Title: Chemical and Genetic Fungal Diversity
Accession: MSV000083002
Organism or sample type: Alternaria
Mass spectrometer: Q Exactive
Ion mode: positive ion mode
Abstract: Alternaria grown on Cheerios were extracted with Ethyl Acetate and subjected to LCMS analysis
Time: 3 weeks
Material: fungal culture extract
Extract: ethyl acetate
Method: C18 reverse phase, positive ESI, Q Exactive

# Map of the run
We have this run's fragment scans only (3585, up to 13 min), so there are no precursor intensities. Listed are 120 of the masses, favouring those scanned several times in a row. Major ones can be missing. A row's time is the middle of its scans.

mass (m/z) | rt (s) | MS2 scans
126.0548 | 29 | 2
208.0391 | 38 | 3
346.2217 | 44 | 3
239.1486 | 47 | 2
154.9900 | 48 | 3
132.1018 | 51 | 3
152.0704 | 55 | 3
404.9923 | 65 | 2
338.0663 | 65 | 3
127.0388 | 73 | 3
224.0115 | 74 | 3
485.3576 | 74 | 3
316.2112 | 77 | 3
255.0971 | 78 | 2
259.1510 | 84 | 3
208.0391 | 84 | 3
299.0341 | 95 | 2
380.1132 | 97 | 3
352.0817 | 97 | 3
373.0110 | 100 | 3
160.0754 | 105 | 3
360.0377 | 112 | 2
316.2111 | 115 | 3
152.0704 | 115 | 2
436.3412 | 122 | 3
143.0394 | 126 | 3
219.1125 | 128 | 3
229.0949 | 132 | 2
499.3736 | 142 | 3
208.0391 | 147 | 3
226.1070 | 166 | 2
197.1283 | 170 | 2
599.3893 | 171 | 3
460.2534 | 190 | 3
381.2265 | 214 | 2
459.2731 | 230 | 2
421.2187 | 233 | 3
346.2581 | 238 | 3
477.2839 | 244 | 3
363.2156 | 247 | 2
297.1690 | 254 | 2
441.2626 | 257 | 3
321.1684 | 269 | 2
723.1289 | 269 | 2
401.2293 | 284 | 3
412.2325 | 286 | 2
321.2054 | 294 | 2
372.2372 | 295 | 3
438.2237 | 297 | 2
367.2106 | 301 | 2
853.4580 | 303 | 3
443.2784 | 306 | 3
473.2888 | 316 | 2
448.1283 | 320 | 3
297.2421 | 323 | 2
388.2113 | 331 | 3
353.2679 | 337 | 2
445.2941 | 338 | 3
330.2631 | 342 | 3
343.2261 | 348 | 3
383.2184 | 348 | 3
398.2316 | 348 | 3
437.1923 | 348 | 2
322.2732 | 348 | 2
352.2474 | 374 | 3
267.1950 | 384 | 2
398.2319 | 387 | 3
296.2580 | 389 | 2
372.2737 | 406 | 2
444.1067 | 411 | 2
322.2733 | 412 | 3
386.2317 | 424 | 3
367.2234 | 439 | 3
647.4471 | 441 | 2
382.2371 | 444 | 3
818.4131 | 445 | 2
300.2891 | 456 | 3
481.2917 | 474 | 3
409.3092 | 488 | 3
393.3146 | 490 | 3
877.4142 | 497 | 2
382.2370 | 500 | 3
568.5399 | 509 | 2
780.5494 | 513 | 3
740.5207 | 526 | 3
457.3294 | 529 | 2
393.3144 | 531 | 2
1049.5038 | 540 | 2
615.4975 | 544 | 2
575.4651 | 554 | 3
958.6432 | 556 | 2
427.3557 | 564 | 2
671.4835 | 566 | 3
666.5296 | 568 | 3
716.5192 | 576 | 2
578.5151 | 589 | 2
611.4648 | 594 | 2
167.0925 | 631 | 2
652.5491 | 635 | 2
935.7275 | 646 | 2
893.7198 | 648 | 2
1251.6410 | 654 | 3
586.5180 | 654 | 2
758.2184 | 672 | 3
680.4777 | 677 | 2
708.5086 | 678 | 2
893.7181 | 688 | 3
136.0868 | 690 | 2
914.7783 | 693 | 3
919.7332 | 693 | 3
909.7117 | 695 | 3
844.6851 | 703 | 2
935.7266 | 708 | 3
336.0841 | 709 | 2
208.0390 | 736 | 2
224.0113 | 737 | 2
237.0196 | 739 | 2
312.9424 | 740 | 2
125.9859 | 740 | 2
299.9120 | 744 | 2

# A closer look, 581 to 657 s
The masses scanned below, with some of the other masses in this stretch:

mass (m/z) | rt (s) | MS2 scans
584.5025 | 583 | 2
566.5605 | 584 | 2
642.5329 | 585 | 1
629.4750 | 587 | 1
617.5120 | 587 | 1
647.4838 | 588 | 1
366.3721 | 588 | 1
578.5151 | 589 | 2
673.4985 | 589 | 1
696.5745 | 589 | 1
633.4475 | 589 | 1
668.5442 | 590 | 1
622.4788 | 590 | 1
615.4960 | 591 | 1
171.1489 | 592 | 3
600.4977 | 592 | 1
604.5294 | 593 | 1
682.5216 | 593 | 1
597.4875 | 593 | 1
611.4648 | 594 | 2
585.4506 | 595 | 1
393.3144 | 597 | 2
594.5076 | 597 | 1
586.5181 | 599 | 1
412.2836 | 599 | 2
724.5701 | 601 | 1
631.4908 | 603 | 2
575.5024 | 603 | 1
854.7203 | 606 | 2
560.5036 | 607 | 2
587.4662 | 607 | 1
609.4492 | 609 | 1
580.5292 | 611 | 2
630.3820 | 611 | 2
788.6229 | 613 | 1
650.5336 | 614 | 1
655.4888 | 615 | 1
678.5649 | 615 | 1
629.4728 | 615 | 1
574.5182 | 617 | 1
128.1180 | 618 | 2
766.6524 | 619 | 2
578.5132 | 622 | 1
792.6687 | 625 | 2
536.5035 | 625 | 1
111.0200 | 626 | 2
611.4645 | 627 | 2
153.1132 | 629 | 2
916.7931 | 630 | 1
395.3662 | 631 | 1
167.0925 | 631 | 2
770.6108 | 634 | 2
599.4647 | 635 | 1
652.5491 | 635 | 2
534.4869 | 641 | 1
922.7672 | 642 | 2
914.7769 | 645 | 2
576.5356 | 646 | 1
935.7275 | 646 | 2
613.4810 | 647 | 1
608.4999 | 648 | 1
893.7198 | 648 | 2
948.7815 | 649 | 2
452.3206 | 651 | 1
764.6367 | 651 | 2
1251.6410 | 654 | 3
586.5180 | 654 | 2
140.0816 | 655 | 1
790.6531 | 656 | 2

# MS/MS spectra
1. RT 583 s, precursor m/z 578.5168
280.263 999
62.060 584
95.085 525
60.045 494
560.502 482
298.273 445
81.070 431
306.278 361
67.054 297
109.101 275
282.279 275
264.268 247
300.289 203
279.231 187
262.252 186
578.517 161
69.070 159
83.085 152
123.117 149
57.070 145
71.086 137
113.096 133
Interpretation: Low-mass fragments fit 123.117 C9H15+, 113.096 C7H13O+, 109.101 C8H13+, 95.085 C7H11+, 83.085 C6H11+, 81.070 C6H9+, 71.086 C5H11+, 69.070 C5H9+, 67.054 C5H7+, 62.060 C2H8NO+, 60.045 C2H6NO+, 57.070 C4H9+.

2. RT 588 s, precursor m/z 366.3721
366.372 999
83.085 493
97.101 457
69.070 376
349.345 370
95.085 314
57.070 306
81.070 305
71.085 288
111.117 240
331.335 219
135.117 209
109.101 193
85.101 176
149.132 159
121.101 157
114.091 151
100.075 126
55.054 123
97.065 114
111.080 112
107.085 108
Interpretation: Likely formula C24H47NO ([M+H]+, ion C24H48NO+). Confidence 0.95. Class: Fatty Acyls.
Peak assignments:
- 55.054 C4H7+
- 57.070 C4H9+
- 69.070 C5H9+
- 71.085 C5H11+
- 81.070 C6H9+
- 83.085 C6H11+
- 85.101 C6H13+
- 95.085 C7H11+
- 97.065 C6H9O+
- 97.101 C7H13+
- 100.075 C5H10NO+
- 107.085 C8H11+
- 109.101 C8H13+
- 111.080 C7H11O+
- 111.117 C8H15+
- 114.091 C6H12NO+
- 135.117 C10H15+
- 149.132 C11H17+
- 331.335 C24H43+ loss of H2O + NH3
- 349.345 C24H45O+ loss of NH3
- 366.372 precursor

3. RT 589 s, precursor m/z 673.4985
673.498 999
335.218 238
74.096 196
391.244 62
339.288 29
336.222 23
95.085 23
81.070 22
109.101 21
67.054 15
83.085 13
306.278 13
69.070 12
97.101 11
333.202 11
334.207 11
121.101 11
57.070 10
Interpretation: Tentative composition C39H70NaO7+.
Peak assignments:
- 57.070 C4H9+
- 67.054 C5H7+
- 69.070 C5H9+
- 81.070 C6H9+
- 83.085 C6H11+
- 95.085 C7H11+
- 97.101 C7H13+
- 109.101 C8H13+
- 335.218 C18H32NaO4+
- 339.288 C21H39O3+
- 391.244 C21H36NaO5+
- 673.498 precursor

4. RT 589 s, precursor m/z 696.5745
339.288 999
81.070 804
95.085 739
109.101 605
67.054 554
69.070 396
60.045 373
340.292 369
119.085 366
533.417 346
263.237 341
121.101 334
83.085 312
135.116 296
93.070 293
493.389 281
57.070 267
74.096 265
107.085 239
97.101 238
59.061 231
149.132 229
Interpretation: Tentative formulas, best first: C41H78NO7+, score 0.40. Low-mass fragments fit 149.132 C11H17+, 135.116 C10H15+, 119.085 C9H11+, 109.101 C8H13+, 107.085 C8H11+, 97.101 C7H13+, 95.085 C7H11+, 93.070 C7H9+, 83.085 C6H11+, 81.070 C6H9+, 74.096 C4H12N+, 69.070 C5H9+, 67.054 C5H7+, 60.045 C2H6NO+, 59.061 C2H7N2+, 57.070 C4H9+.

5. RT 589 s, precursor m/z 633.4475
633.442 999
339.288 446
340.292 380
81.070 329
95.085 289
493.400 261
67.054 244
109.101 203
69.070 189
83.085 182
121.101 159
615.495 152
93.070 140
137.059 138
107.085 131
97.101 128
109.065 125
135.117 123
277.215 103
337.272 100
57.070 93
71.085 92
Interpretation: Low-mass fragments fit 135.117 C10H15+, 109.101 C8H13+, 109.065 C7H9O+, 107.085 C8H11+, 97.101 C7H13+, 95.085 C7H11+, 93.070 C7H9+, 83.085 C6H11+, 81.070 C6H9+, 71.085 C5H11+, 69.070 C5H9+, 67.054 C5H7+, 57.070 C4H9+.

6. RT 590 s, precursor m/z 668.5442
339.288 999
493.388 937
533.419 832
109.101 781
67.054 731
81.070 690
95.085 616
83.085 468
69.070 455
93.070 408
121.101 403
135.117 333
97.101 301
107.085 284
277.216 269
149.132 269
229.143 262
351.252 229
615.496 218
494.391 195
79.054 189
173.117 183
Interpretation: Tentative composition C39H74NO7+.
Peak assignments:
- 67.054 C5H7+
- 69.070 C5H9+
- 79.054 C6H7+
- 81.070 C6H9+
- 83.085 C6H11+
- 93.070 C7H9+
- 95.085 C7H11+
- 97.101 C7H13+
- 107.085 C8H11+
- 109.101 C8H13+
- 135.117 C10H15+
- 149.132 C11H17+
- 173.117 C9H17O3+
- 229.143 C12H21O4+
- 277.216 C18H29O2+
- 339.288 C21H39O3+
- 351.252 C21H35O4+
- 493.388 C30H53O5+
- 615.496 C39H67O5+ loss of 2 H2O + NH3

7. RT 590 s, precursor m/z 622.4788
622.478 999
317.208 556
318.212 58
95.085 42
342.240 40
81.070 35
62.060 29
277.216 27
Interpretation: Low-mass fragments fit 95.085 C7H11+, 81.070 C6H9+, 62.060 C2H8NO+.

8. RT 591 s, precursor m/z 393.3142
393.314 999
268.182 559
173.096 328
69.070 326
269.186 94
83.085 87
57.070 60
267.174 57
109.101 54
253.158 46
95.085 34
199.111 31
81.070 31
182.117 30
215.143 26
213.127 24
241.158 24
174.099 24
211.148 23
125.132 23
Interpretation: Tentatively Ergosta-4,6,8(14),22-tetraen-3-one, CC(C)C(C)C=CC(C)C1CCC2=C3C=CC4=CC(=O)CCC4(C)C3CCC21C (C28H40O, [M+H]+). Confidence 0.67.
Peak assignments:
- 57.070 C4H9+
- 69.070 C5H9+
- 81.070 C6H9+
- 83.085 C6H11+
- 95.085 C7H11+
- 109.101 C8H13+
- 125.132 C9H17+
- 173.096 C12H13O+
- 199.111 C14H15O+
- 211.148 C16H19+
- 213.127 C15H17O+
- 215.143 C15H19O+
- 241.158 C17H21O+
- 253.158 C18H21O+
- 267.174 C19H23O+
- 268.182 C19H24O+•
- 393.314 precursor
Ranked candidates for C28H40O [M+H]+:
- Ergosta-4,6,8(14),22-tetraen-3-one, CC(C)C(C)C=CC(C)C1CCC2=C3C=CC4=CC(=O)CCC4(C)C3CCC21C 67%
- not listed 33%

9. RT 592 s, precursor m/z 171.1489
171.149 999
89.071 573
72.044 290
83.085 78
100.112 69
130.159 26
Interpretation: Tentatively 3-Cyclohexyl-1,1-dimethylurea, CN(C)C(=O)NC1CCCCC1 (C9H18N2O, [M+H]+). Confidence 0.53.
Peak assignments:
- 72.044 C3H6NO+ loss of C6H13N
- 83.085 C6H11+ loss of C3H8N2O
- 89.071 C3H9N2O+ loss of C6H10
- 100.112 C6H14N+ loss of C3H5NO
- 171.149 precursor
Ranked candidates for C9H18N2O [M+H]+:
- 3-Cyclohexyl-1,1-dimethylurea, CN(C)C(=O)NC1CCCCC1 53%
- not listed 47%

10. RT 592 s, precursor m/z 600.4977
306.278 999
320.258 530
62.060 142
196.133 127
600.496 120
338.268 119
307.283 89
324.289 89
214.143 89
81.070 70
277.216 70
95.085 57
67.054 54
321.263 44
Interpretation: Tentative formulas, best first: C38H66NO4+, score 0.87. Assuming C38H66NO4+: assigned product ions: 338.268 C20H36NO3+, 324.289 C20H38NO2+, 320.258 C20H34NO2+, 306.278 C20H36NO+, 277.216 C18H29O2+, 214.143 C11H20NO3+, 196.133 C11H18NO2+, 95.085 C7H11+, 81.070 C6H9+, 67.054 C5H7+.

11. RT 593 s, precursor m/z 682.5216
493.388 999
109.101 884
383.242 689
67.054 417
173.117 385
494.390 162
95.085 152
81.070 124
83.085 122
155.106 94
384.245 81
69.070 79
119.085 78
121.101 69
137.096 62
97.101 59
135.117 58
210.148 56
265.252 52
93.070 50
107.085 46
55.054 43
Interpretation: Tentative composition C39H72NO8+.
Peak assignments:
- 55.054 C4H7+
- 67.054 C5H7+
- 69.070 C5H9+
- 81.070 C6H9+
- 83.085 C6H11+
- 93.070 C7H9+
- 95.085 C7H11+
- 97.101 C7H13+
- 107.085 C8H11+
- 109.101 C8H13+
- 119.085 C9H11+
- 135.117 C10H15+
- 137.096 C9H13O+
- 155.106 C9H15O2+
- 173.117 C9H17O3+
- 210.148 C12H20NO2+
- 265.252 C18H33O+
- 383.242 C21H35O6+
- 493.388 C30H53O5+

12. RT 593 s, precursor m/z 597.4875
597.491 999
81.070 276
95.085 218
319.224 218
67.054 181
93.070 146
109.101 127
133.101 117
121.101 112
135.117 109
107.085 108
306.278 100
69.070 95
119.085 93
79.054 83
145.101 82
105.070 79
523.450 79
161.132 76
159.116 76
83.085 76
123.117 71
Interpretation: Low-mass fragments fit 161.132 C12H17+, 159.116 C12H15+, 145.101 C11H13+, 135.117 C10H15+, 133.101 C10H13+, 123.117 C9H15+, 119.085 C9H11+, 109.101 C8H13+, 107.085 C8H11+, 105.070 C8H9+, 95.085 C7H11+, 93.070 C7H9+, 83.085 C6H11+, 81.070 C6H9+, 79.054 C6H7+, 69.070 C5H9+, 67.054 C5H7+.

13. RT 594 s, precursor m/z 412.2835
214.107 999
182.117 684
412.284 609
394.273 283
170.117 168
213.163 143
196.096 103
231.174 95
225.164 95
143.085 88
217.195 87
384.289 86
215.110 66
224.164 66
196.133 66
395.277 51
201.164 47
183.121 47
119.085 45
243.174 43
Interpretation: Ion formula C26H38NO3+; adduct and structure open. Confidence 0.99. Class: Prenol lipids.
Peak assignments:
- 119.085 C9H11+
- 143.085 C11H11+
- 170.117 C9H16NO2+
- 182.117 C10H16NO2+
- 196.096 C10H14NO3+
- 196.133 C11H18NO2+
- 201.164 C15H21+
- 213.163 C16H21+
- 217.195 C16H25+
- 224.164 C13H22NO2+
- 225.164 C17H21+
- 231.174 C16H23O+
- 243.174 C17H23O+
- 384.289 C25H38NO2+ loss of CO
- 394.273 C26H36NO2+ loss of H2O
- 412.284 precursor

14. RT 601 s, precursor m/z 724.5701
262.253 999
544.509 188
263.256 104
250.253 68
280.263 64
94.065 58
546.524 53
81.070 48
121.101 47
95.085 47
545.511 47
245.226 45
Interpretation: Likely the lipid HexCer 36:3;O2 (C42H77NO8, [M+H]+). Confidence 0.72.
Peak assignments:
- 81.070 C6H9+
- 94.065 C6H8N+
- 95.085 C7H11+
- 245.226 C18H29+
- 250.253 C17H32N+
- 262.253 C18H32N+
- 280.263 C18H34NO+
- 544.509 C36H66NO2+
- 546.524 C36H68NO2+

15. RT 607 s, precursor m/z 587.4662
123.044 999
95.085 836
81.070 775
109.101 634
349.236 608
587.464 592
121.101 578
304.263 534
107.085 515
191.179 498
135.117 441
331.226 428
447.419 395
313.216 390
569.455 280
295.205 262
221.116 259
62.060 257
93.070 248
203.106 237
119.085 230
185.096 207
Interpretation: Ion formula C37H63O5+; adduct and structure open. Confidence 0.99. Class: Prenol lipids.
Peak assignments:
- 81.070 C6H9+
- 93.070 C7H9+
- 95.085 C7H11+
- 107.085 C8H11+
- 109.101 C8H13+
- 119.085 C9H11+
- 123.044 C7H7O2+
- 135.117 C10H15+
- 185.096 C13H13O+
- 191.179 C14H23+
- 203.106 C13H15O2+
- 221.116 C13H17O3+
- 295.205 C21H27O+
- 313.216 C21H29O2+
- 331.226 C21H31O3+
- 349.236 C21H33O4+
- 447.419 C30H55O2+
- 569.455 C37H61O4+ loss of H2O
- 587.464 precursor

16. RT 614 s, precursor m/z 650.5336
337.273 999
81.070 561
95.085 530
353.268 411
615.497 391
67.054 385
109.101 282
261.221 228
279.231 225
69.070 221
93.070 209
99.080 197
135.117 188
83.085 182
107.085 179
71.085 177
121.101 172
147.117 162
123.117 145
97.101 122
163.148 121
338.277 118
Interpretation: Likely formula C39H68O6 ([M+NH4]+, ion C39H72NO6+). Confidence 0.99. Class: Glycerolipids.
Peak assignments:
- 67.054 C5H7+
- 69.070 C5H9+
- 71.085 C5H11+
- 81.070 C6H9+
- 83.085 C6H11+
- 93.070 C7H9+
- 95.085 C7H11+
- 97.101 C7H13+
- 99.080 C6H11O+
- 107.085 C8H11+
- 109.101 C8H13+
- 123.117 C9H15+
- 135.117 C10H15+
- 147.117 C11H15+
- 163.148 C12H19+
- 261.221 C18H29O+
- 279.231 C18H31O2+
- 337.273 C21H37O3+
- 353.268 C21H37O4+
- 615.497 C39H67O5+ loss of H2O + NH3

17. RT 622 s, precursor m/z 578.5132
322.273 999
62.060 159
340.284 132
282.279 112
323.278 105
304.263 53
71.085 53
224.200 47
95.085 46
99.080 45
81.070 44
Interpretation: Precursor ion composition C36H68NO4+; no structure assigned.
Peak assignments:
- 71.085 C5H11+
- 81.070 C6H9+
- 95.085 C7H11+
- 99.080 C6H11O+
- 224.200 C14H26NO+
- 282.279 C18H36NO+
- 304.263 C20H34NO+
- 322.273 C20H36NO2+
- 340.284 C20H38NO3+

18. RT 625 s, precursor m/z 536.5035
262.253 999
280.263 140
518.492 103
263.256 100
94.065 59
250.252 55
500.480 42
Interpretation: Likely formula C34H65NO3 ([M+H]+, ion C34H66NO3+). Confidence 0.95. Class: Sphingolipids.
Peak assignments:
- 94.065 C6H8N+
- 250.252 C17H32N+
- 262.253 C18H32N+
- 280.263 C18H34NO+
- 500.480 C34H62NO+ loss of 2 H2O
- 518.492 C34H64NO2+ loss of H2O

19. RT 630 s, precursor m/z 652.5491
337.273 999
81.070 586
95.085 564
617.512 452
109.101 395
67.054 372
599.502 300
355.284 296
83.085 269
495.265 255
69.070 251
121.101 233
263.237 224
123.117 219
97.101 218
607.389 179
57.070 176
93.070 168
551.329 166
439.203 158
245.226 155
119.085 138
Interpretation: Ion formula C39H74NO6+; adduct and structure open. Confidence 0.96. Class: Glycerolipids.
Peak assignments:
- 57.070 C4H9+
- 67.054 C5H7+
- 69.070 C5H9+
- 81.070 C6H9+
- 83.085 C6H11+
- 93.070 C7H9+
- 95.085 C7H11+
- 97.101 C7H13+
- 109.101 C8H13+
- 119.085 C9H11+
- 123.117 C9H15+
- 245.226 C18H29+
- 263.237 C18H31O+
- 337.273 C21H37O3+
- 355.284 C21H39O4+
- 599.502 C39H67O4+ loss of 2 H2O + NH3
- 617.512 C39H69O5+ loss of H2O + NH3

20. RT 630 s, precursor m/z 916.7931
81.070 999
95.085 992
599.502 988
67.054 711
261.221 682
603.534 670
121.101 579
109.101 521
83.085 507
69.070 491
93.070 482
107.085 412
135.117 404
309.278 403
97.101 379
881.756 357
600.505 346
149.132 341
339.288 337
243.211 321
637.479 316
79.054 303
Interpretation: Tentative composition C57H106NO7+.
Peak assignments:
- 67.054 C5H7+
- 69.070 C5H9+
- 79.054 C6H7+
- 81.070 C6H9+
- 83.085 C6H11+
- 93.070 C7H9+
- 95.085 C7H11+
- 97.101 C7H13+
- 107.085 C8H11+
- 109.101 C8H13+
- 135.117 C10H15+
- 149.132 C11H17+
- 243.211 C18H27+
- 261.221 C18H29O+
- 309.278 C20H37O2+
- 339.288 C21H39O3+
- 599.502 C39H67O4+
- 603.534 C39H71O4+
- 881.756 C57H101O6+ loss of H2O + NH3

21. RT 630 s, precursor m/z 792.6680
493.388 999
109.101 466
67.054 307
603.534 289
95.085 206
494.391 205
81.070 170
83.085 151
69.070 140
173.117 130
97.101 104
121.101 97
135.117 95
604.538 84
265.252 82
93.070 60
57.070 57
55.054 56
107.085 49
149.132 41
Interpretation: Tentative composition C48H90NO7+.
Peak assignments:
- 55.054 C4H7+
- 57.070 C4H9+
- 67.054 C5H7+
- 69.070 C5H9+
- 81.070 C6H9+
- 83.085 C6H11+
- 93.070 C7H9+
- 95.085 C7H11+
- 97.101 C7H13+
- 107.085 C8H11+
- 109.101 C8H13+
- 135.117 C10H15+
- 149.132 C11H17+
- 173.117 C9H17O3+
- 265.252 C18H33O+
- 493.388 C30H53O5+
- 603.534 C39H71O4+

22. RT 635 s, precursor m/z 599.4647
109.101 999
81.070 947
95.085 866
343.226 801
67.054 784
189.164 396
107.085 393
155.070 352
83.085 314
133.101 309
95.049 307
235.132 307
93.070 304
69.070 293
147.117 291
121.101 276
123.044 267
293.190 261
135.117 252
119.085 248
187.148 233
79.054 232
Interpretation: Tentative composition C38H63O5+. Confidence 0.64.
Peak assignments:
- 67.054 C5H7+
- 69.070 C5H9+
- 79.054 C6H7+
- 81.070 C6H9+
- 83.085 C6H11+
- 93.070 C7H9+
- 95.049 C6H7O+
- 95.085 C7H11+
- 107.085 C8H11+
- 109.101 C8H13+
- 119.085 C9H11+
- 123.044 C7H7O2+
- 133.101 C10H13+
- 135.117 C10H15+
- 147.117 C11H15+
- 155.070 C8H11O3+
- 187.148 C14H19+
- 189.164 C14H21+
- 235.132 C14H19O3+
- 293.190 C21H25O+
- 343.226 C22H31O3+

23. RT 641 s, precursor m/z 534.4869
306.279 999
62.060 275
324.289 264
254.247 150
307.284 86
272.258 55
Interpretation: Likely formula C34H63NO3 ([M+H]+, ion C34H64NO3+). Confidence 0.86. Class: Fatty Acyls.
Peak assignments:
- 62.060 C2H8NO+
- 254.247 C16H32NO+
- 272.258 C16H34NO2+
- 306.279 C20H36NO+
- 324.289 C20H38NO2+
Ranked candidates for C34H63NO3 [M+H]+:
- CCCCCC=CCC=CCCCCCCCC(=O)NCCOC(=O)CCCCCCCCCCCCC (in silico) 17%
- CCCCCC=CCC=CCCCCCCCC(=O)OCCNC(=O)CCCCCCCCCCCCC (in silico) 3%
- not listed 80%

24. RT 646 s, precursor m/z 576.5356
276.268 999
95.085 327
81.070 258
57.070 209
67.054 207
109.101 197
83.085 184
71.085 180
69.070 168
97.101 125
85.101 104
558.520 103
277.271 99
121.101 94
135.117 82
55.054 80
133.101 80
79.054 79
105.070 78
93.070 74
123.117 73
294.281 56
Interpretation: [M+H]+ of Cer 37:3;O2, C37H69NO3. Confidence 0.94.
Peak assignments:
- 55.054 C4H7+
- 57.070 C4H9+
- 67.054 C5H7+
- 69.070 C5H9+
- 71.085 C5H11+
- 79.054 C6H7+
- 81.070 C6H9+
- 83.085 C6H11+
- 85.101 C6H13+
- 93.070 C7H9+
- 95.085 C7H11+
- 97.101 C7H13+
- 105.070 C8H9+
- 109.101 C8H13+
- 123.117 C9H15+
- 133.101 C10H13+
- 135.117 C10H15+
- 276.268 C19H34N+

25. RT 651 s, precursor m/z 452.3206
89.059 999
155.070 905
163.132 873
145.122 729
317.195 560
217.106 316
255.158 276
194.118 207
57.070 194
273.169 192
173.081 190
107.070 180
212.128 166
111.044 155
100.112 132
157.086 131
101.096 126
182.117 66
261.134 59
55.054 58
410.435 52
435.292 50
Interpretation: Ion formula C22H46NO8+; adduct and structure open. Confidence 0.99.
Peak assignments:
- 55.054 C4H7+
- 57.070 C4H9+
- 89.059 C4H9O2+
- 101.096 C6H13O+
- 107.070 C4H11O3+
- 111.044 C6H7O2+
- 145.122 C8H17O2+
- 155.070 C8H11O3+
- 157.086 C8H13O3+
- 163.132 C8H19O3+
- 173.081 C8H13O4+
- 182.117 C10H16NO2+
- 194.118 C11H16NO2+
- 212.128 C11H18NO3+
- 217.106 C10H17O5+

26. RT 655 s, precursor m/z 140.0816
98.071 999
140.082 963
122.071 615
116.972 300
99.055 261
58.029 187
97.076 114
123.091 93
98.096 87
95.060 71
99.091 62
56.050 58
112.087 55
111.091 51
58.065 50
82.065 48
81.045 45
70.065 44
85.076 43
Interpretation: Likely formula C6H9N3O ([M+H]+, ion C6H10N3O+). Confidence 0.85.
Peak assignments:
- 56.050 C3H6N+ loss of C3H4N2O
- 58.029 C2H4NO+ loss of C4H6N2
- 58.065 C3H8N+ loss of C3H2N2O
- 70.065 C4H8N+ loss of C2H2N2O
- 81.045 C4H5N2+ loss of C2H5NO
- 82.065 C5H8N+ loss of CH2N2O
- 85.076 C4H9N2+ loss of C2HNO
- 95.060 C5H7N2+ loss of CH3NO
- 97.076 C5H9N2+ loss of HNCO
- 98.071 C4H8N3+ loss of C2H2O
- 99.055 C4H7N2O+ loss of C2H3N
- 112.087 C5H10N3+ loss of CO
- 122.071 C6H8N3+ loss of H2O
- 140.082 precursor

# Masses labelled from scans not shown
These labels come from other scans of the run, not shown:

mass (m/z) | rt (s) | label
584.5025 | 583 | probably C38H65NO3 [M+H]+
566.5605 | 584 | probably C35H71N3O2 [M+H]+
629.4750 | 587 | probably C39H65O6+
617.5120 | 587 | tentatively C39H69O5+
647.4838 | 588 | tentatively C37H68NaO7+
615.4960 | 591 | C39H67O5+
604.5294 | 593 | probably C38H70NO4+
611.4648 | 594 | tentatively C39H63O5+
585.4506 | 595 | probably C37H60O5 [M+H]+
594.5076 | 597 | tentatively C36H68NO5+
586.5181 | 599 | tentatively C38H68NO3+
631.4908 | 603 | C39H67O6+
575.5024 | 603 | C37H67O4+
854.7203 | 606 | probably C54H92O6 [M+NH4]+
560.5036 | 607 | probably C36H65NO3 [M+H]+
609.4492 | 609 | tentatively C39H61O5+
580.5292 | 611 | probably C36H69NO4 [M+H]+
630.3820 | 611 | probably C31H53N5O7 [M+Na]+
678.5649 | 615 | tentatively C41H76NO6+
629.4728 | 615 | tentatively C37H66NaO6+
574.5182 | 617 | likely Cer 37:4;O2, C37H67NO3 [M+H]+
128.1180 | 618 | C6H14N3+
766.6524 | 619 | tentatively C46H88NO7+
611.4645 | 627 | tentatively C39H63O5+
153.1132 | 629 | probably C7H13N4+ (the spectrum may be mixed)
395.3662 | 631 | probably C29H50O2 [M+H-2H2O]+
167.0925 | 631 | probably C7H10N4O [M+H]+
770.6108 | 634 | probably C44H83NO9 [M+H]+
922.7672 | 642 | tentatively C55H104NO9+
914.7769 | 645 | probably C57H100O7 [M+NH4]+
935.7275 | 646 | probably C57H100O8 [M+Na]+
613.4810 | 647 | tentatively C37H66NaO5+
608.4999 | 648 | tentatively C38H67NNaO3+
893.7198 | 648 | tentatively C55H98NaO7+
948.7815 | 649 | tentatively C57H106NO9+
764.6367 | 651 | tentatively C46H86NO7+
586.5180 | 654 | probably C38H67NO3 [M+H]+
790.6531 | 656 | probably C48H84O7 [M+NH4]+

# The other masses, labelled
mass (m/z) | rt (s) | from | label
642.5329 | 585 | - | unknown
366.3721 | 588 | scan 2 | probably C24H47NO [M+H]+
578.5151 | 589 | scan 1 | unknown
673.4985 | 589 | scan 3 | tentatively C39H70NaO7+
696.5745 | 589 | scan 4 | unknown
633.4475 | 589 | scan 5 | unknown
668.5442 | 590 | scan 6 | tentatively C39H74NO7+
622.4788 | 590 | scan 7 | unknown
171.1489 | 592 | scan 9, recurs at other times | tentatively 3-Cyclohexyl-1,1-dimethylurea, C9H18N2O [M+H]+ (perhaps background, or a peak's tail)
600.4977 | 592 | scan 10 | unknown
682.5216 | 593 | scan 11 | tentatively C39H72NO8+
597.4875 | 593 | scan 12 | unknown
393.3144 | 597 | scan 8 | tentatively Ergosta-4,6,8(14),22-tetraen-3-one, C28H40O [M+H]+
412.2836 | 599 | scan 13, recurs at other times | C26H38NO3+ (perhaps background, or a peak's tail)
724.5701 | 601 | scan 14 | likely HexCer 36:3;O2, C42H77NO8 [M+H]+
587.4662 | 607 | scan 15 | C37H63O5+
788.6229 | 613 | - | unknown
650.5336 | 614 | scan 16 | probably C39H68O6 [M+NH4]+
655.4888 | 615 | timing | probably [M+Na]+ of the molecule that gives 650.5336 (C39H68O6)
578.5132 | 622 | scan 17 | C36H68NO4+
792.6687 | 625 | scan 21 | tentatively C48H90NO7+
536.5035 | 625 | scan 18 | probably C34H65NO3 [M+H]+
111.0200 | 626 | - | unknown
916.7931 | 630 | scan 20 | tentatively C57H106NO7+
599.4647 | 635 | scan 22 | tentatively C38H63O5+
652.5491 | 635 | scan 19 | C39H74NO6+
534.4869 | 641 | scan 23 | probably C34H63NO3 [M+H]+
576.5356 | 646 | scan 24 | Cer 37:3;O2, C37H69NO3 [M+H]+
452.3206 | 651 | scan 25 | C22H46NO8+
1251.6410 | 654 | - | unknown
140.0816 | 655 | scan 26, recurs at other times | probably C6H9N3O [M+H]+ (perhaps background, or a peak's tail)

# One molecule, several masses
- At 614 s, 2 masses probably come from one molecule, C39H68O6: 650.5336 [M+NH4]+ and 655.4888 [M+Na]+.